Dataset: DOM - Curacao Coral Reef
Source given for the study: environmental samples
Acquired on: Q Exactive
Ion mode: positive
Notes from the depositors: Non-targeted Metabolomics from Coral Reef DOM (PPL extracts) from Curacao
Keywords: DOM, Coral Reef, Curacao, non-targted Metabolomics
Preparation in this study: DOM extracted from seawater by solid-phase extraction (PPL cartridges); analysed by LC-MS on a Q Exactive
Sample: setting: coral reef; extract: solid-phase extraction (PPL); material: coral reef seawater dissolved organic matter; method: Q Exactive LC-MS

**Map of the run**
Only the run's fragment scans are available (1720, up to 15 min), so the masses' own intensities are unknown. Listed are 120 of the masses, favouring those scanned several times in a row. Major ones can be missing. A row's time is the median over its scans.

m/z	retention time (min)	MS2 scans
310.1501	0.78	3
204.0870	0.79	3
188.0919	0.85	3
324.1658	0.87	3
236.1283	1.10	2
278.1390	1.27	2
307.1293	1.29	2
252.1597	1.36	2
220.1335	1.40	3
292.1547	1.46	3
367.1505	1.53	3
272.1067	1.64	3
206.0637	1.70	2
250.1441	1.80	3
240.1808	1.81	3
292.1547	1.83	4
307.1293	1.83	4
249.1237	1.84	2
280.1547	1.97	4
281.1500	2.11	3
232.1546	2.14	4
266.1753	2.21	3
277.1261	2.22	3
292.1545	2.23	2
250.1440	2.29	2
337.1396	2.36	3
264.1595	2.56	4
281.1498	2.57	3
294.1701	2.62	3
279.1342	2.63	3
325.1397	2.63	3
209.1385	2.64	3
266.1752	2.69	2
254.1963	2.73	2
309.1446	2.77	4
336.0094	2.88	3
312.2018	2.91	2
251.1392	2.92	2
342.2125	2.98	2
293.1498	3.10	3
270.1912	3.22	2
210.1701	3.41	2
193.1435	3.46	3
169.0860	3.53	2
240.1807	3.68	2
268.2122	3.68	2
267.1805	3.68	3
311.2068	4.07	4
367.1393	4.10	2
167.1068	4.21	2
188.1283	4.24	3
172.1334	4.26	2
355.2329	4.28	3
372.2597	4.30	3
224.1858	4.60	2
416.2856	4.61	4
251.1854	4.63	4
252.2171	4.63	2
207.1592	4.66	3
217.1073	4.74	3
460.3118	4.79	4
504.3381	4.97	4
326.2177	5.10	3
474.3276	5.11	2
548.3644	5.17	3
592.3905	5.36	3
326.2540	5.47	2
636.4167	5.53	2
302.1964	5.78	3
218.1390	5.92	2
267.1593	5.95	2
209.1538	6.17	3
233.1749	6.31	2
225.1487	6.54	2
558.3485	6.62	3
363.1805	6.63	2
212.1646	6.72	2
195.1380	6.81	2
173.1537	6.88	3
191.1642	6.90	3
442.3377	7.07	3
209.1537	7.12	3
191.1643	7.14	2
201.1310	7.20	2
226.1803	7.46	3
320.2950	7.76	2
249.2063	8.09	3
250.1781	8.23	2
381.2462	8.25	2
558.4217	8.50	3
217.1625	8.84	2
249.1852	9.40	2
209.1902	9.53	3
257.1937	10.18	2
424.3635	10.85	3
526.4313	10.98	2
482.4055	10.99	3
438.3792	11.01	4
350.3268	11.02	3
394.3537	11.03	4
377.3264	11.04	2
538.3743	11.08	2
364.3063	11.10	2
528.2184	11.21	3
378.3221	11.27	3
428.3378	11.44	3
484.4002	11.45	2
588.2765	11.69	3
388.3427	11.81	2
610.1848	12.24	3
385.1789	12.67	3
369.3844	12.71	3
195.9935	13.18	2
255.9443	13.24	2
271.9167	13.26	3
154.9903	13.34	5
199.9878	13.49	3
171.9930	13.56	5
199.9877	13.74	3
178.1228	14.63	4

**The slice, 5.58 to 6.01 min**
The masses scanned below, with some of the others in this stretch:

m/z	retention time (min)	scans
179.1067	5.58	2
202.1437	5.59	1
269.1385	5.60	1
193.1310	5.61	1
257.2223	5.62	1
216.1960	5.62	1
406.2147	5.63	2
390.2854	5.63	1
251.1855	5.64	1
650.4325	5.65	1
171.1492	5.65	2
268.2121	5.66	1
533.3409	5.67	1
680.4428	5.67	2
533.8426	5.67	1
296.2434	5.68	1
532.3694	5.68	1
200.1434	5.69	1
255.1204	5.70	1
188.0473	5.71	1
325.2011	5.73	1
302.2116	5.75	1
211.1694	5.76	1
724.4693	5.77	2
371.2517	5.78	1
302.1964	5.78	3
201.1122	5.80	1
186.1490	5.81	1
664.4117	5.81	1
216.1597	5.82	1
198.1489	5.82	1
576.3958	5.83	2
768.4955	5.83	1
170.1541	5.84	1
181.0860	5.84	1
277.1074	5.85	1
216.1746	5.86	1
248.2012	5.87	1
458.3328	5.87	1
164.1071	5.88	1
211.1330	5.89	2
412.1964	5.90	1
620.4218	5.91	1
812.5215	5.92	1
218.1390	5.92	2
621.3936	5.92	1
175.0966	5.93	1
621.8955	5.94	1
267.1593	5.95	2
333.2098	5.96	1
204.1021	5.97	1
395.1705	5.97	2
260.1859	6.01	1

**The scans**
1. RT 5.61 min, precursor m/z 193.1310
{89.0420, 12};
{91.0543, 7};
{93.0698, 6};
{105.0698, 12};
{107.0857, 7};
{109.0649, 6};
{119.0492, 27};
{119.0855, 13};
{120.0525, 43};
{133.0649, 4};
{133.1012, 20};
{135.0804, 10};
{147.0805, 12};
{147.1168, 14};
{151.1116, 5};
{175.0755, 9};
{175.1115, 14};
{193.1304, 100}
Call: The ion is C9H18N2NaO+. Another ion of the same compound would help confirm this.

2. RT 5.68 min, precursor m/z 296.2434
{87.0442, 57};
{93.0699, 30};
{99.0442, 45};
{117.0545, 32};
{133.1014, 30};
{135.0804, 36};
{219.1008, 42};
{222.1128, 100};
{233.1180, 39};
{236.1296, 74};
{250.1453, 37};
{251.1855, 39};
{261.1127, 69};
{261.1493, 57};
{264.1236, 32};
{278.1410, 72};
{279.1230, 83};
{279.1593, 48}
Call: Best ion formula, uncertain: C14H34NO5+. A better scan would help confirm this.

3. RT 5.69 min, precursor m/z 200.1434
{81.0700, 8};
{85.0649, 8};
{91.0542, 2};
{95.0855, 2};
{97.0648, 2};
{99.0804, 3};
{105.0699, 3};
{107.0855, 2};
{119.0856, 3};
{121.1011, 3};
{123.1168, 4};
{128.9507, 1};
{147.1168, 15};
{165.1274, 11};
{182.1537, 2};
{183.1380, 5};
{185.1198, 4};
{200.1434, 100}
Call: Likely formula C14H17N ([M+H]+, ion C14H18N+). (p = 0.77)

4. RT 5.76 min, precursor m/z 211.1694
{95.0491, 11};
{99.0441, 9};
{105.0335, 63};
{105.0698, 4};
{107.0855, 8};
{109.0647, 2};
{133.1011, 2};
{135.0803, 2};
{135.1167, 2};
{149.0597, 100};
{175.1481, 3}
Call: The ion is C13H23O2+. A better scan would help confirm this. Some main peaks are unassigned, so the spectrum may be mixed.

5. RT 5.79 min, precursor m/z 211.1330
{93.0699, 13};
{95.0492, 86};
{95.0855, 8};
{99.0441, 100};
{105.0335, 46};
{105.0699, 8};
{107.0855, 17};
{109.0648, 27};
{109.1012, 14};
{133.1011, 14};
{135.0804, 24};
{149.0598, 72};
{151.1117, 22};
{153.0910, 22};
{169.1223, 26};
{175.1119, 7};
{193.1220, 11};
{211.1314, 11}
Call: The ion is C12H19O3+. (p = 1.00)

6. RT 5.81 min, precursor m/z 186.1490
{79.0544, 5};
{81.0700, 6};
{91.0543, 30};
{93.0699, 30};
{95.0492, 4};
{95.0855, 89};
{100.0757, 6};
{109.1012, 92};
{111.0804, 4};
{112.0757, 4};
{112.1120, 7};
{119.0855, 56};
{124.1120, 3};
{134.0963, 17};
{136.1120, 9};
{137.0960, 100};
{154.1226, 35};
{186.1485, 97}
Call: Fragment formulas: 137.0960 C9H13O+, 109.1012 C8H13+. The ion is C10H20NO2+. (p = 1.00)

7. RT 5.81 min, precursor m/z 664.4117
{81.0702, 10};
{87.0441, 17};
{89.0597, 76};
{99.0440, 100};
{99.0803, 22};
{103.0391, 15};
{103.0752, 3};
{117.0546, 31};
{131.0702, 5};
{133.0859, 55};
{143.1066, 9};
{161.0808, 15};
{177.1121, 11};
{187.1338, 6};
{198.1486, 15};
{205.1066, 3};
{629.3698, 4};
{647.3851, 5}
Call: Likely formula C29H58O15 ([M+NH4]+, ion C29H62NO15+). (p = 0.95)

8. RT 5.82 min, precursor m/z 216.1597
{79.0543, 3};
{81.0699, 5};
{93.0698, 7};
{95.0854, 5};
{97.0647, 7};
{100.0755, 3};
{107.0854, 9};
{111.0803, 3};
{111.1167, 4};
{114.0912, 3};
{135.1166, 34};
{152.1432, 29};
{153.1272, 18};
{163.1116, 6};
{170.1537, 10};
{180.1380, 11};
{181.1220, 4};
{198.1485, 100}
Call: Peaks explained: 198.1485 C11H20NO2+, 153.1272 C10H17O+, 152.1432 C10H18N+, 135.1166 C10H15+. Likely formula C11H21NO3 ([M+H]+, ion C11H22NO3+). (p = 1.00).
Chance of each structure for C11H21NO3 [M+H]+:
- 11-amino-11-oxoundecanoic acid, NC(=O)CCCCCCCCCC(=O)O (in silico): 0.19
- 11-amino-2-oxoundecanoic acid, NCCCCCCCCCC(=O)C(=O)O: 0.03
- none of these: 0.78

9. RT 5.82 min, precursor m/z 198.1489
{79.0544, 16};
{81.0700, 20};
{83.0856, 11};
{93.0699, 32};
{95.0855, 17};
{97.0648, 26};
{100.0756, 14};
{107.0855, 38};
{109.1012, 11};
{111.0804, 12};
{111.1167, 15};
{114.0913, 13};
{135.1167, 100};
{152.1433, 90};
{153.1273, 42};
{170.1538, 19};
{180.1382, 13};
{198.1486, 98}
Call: Appears at about the same time as scan 8, and together they fit one molecule, C11H21NO3, as [M+H]+ there and [M+H-H2O]+ here. So this ion is probably C11H20NO2+.

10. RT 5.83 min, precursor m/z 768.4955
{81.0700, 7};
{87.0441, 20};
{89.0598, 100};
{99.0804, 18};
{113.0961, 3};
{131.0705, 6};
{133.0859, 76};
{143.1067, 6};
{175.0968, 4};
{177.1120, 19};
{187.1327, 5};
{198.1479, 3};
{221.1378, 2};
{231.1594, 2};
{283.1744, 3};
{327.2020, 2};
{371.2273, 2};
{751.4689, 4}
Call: Likely formula C34H70O17 ([M+NH4]+, ion C34H74NO17+). (p = 0.92).
Chance of each structure for C34H70O17 [M+NH4]+:
- CCC(CO)(COCCOCCOCCOCCOCCOCCOCCO)COCCOCCOCCOCCOCCOCCOCCO (in silico): 0.07
- CCC(COCCOCCOCCOCCO)(COCCOCCOCCOCCOCCO)COCCOCCOCCOCCOCCO (in silico): 0.04
- none of these: 0.89

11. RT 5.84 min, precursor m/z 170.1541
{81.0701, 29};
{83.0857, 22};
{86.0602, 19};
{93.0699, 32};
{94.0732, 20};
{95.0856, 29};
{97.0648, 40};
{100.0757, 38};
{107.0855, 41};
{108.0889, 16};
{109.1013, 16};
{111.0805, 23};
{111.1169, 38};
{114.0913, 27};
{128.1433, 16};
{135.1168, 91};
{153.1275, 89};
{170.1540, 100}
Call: Assigned product ions: 153.1275 C10H17O+, 135.1168 C10H15+. The ion is C10H20NO+. (p = 1.00)

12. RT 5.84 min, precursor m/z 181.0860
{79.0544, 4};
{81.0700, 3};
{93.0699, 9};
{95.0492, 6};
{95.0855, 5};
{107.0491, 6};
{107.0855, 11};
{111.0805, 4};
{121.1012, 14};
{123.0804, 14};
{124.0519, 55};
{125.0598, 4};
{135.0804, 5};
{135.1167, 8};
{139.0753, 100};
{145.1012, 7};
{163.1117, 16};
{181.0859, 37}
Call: Assigned product ions: 139.0753 C8H11O2+, 123.0804 C8H11O+, 107.0855 C8H11+, 107.0491 C7H7O+, 95.0492 C6H7O+, 93.0699 C7H9+. Likely formula C10H12O3 ([M+H]+, ion C10H13O3+). (p = 0.99)

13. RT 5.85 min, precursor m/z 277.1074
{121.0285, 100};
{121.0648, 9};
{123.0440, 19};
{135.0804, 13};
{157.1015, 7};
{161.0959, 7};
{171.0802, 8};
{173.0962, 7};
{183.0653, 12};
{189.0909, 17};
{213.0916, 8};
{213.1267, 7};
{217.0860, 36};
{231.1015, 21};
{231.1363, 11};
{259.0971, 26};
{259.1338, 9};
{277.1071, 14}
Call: Assigned product ions: 259.0971 C15H15O4+, 217.0860 C13H13O3+, 121.0285 C7H5O2+. The ion is C15H17O5+. (p = 0.99)

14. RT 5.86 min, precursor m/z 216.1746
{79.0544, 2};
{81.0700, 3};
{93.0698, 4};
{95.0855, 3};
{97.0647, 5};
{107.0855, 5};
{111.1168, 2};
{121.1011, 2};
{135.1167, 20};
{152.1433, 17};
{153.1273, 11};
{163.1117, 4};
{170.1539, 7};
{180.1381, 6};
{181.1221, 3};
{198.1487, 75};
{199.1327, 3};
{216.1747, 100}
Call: Low-mass fragments fit 135.1167 C10H15+, 107.0855 C8H11+, 93.0698 C7H9+.

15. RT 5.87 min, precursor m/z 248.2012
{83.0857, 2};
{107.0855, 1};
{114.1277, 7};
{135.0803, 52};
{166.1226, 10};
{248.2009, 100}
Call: Likely formula C16H25NO ([M+H]+, ion C16H26NO+). (p = 0.83)

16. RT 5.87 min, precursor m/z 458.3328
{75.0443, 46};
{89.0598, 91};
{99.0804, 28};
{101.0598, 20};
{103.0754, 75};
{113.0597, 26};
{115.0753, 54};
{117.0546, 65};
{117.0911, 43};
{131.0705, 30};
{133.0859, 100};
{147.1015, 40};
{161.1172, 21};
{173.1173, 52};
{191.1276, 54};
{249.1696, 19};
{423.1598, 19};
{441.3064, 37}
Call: Likely formula C21H44O9 ([M+NH4]+, ion C21H48NO9+). (p = 0.96)

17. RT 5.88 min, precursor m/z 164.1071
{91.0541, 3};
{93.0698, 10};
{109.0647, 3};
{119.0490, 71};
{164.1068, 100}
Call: The ion is C10H14NO+. (p = 1.00)

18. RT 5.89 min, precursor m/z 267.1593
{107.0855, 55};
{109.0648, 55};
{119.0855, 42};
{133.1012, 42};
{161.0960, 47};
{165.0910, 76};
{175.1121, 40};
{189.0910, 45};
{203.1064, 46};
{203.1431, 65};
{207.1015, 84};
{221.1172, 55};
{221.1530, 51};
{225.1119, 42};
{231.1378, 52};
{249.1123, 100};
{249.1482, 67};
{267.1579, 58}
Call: The ion is C15H23O4+. (p = 1.00)

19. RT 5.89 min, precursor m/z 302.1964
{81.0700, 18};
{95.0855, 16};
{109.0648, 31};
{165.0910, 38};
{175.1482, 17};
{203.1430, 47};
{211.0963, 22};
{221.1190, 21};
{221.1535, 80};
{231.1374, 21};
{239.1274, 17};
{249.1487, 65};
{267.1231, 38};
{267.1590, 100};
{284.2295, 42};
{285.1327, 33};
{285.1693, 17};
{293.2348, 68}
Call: Likely formula C15H24O5 ([M+NH4]+, ion C15H28NO5+). (p = 0.92)

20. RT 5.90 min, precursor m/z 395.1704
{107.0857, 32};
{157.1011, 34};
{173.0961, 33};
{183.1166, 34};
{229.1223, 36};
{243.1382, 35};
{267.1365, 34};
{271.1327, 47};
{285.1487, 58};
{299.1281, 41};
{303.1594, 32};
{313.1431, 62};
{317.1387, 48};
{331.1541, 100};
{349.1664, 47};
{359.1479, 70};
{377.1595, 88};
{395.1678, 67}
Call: The ion is C20H27O8+. (p = 1.00)

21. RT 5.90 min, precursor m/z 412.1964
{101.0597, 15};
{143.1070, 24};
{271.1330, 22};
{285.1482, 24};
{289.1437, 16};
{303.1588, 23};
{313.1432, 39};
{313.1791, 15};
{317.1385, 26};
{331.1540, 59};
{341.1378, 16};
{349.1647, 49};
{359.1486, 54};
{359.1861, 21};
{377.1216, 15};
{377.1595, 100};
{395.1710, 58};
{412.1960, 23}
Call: Likely formula C20H26O8 ([M+NH4]+, ion C20H30NO8+). (p = 0.97)

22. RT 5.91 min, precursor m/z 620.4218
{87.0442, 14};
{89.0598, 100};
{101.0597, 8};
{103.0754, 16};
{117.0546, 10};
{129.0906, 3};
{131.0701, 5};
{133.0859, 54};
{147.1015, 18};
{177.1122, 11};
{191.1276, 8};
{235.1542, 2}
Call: Likely formula C28H58O13 ([M+NH4]+, ion C28H62NO13+). (p = 0.97)

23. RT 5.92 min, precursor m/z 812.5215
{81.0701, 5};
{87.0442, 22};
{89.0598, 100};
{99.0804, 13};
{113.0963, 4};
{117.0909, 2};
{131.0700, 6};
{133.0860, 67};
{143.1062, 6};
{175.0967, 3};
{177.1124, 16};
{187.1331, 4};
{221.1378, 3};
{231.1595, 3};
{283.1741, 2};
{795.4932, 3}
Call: Fragment formulas: 177.1124 C8H17O4+, 133.0860 C6H13O3+, 89.0598 C4H9O2+, 87.0442 C4H7O2+. Likely formula C36H74O18 ([M+NH4]+, ion C36H78NO18+). (p = 0.91)

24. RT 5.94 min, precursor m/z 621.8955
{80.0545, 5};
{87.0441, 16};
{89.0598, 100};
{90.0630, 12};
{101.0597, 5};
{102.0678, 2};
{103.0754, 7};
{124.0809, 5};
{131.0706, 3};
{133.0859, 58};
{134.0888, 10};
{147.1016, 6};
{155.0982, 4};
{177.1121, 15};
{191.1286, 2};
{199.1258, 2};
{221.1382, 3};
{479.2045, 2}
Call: Low-mass fragments fit 147.1016 C7H15O3+, 133.0859 C6H13O3+, 103.0754 C5H11O2+, 89.0598 C4H9O2+, 87.0441 C4H7O2+. Often a marker: 133.0859 (polyethylene glycol unit), 89.0598 (polyethylene glycol unit); isomers are possible.

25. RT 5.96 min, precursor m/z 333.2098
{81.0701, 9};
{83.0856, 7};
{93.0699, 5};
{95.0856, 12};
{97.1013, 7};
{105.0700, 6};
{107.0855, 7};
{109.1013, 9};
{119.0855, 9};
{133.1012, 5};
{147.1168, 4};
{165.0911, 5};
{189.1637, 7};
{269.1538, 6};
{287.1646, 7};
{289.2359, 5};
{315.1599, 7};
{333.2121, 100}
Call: Tentative formulas, best first: C17H33O4S+ 0.27. Low-mass fragments fit 119.0855 C9H11+, 109.1013 C8H13+, 95.0856 C7H11+, 83.0856 C6H11+, 81.0701 C6H9+.

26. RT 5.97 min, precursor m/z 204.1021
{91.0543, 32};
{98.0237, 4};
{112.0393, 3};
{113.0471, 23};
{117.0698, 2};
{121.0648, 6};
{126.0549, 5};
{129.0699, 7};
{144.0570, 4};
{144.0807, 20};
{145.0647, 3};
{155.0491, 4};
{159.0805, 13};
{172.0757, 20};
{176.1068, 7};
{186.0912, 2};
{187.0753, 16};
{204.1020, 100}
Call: The ion is C12H14NO2+. (p = 1.00)

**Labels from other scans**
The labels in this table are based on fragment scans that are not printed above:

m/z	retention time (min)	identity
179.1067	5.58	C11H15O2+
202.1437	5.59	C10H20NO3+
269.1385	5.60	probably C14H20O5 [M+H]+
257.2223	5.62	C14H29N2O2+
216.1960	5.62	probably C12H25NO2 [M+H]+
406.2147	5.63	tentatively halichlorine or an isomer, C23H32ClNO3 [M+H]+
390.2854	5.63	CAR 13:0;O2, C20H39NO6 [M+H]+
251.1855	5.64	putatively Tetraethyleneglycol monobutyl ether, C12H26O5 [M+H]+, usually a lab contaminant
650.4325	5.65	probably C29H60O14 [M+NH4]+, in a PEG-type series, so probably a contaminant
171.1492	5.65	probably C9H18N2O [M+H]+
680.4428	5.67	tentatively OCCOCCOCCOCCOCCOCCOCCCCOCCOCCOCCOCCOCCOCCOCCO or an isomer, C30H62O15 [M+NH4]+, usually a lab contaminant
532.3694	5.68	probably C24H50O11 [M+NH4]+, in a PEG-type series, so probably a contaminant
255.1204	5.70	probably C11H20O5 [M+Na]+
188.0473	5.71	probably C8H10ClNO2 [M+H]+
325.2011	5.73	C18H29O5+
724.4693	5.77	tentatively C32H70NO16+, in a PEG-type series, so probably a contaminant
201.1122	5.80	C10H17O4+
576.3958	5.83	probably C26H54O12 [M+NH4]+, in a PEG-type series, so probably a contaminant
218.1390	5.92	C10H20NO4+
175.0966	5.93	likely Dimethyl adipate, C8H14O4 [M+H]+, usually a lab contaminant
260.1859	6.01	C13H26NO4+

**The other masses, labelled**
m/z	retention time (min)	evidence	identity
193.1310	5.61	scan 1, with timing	probably [M+Na]+ of the molecule that gives 171.1492 (C9H18N2O)
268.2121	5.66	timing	probably [M+NH4]+ of the molecule that gives 251.1855 (putatively Tetraethyleneglycol monobutyl ether), usually a lab contaminant
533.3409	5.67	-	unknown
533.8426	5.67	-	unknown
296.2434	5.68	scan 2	tentatively C14H34NO5+
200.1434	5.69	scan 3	probably C14H17N [M+H]+
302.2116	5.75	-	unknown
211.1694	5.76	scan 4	probably C13H23O2+ (the spectrum may be mixed)
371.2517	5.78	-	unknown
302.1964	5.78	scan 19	probably C15H24O5 [M+NH4]+
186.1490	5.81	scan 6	C10H20NO2+
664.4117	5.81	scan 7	probably C29H58O15 [M+NH4]+
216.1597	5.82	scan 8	probably C11H21NO3 [M+H]+
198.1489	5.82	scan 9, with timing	probably [M+H-H2O]+ of the molecule that gives 216.1597 (C11H21NO3)
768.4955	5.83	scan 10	probably C34H70O17 [M+NH4]+, in a PEG-type series, so probably a contaminant
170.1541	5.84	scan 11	C10H20NO+
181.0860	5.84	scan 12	probably C10H12O3 [M+H]+
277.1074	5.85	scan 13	C15H17O5+
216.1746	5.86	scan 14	unknown
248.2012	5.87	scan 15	probably C16H25NO [M+H]+
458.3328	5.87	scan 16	probably C21H44O9 [M+NH4]+
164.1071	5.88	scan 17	C10H14NO+
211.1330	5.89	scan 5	C12H19O3+
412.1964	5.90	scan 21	probably C20H26O8 [M+NH4]+
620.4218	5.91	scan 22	probably C28H58O13 [M+NH4]+, in a PEG-type series, so probably a contaminant
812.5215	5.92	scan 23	probably C36H74O18 [M+NH4]+, in a PEG-type series, so probably a contaminant
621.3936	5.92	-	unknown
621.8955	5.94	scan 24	unknown
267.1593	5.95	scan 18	C15H23O4+
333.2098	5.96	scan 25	unknown
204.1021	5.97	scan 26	C12H14NO2+
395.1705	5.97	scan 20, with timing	probably [M+H]+ of the molecule that gives 412.1964 (C20H26O8)

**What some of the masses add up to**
- At 5.64 min, 2 masses probably come from one molecule, putatively Tetraethyleneglycol monobutyl ether (C12H26O5), usually a lab contaminant: 251.1855 [M+H]+ and 268.2121 [M+NH4]+.
- At 5.65 min, 2 masses probably come from one molecule, C9H18N2O: 171.1492 [M+H]+ and 193.1310 [M+Na]+.
- At 5.82 min, 2 masses probably come from one molecule, C11H21NO3: 216.1597 [M+H]+ and 198.1489 [M+H-H2O]+.
- At 5.90 min, 2 masses probably come from one molecule, C20H26O8: 412.1964 [M+NH4]+ and 395.1705 [M+H]+.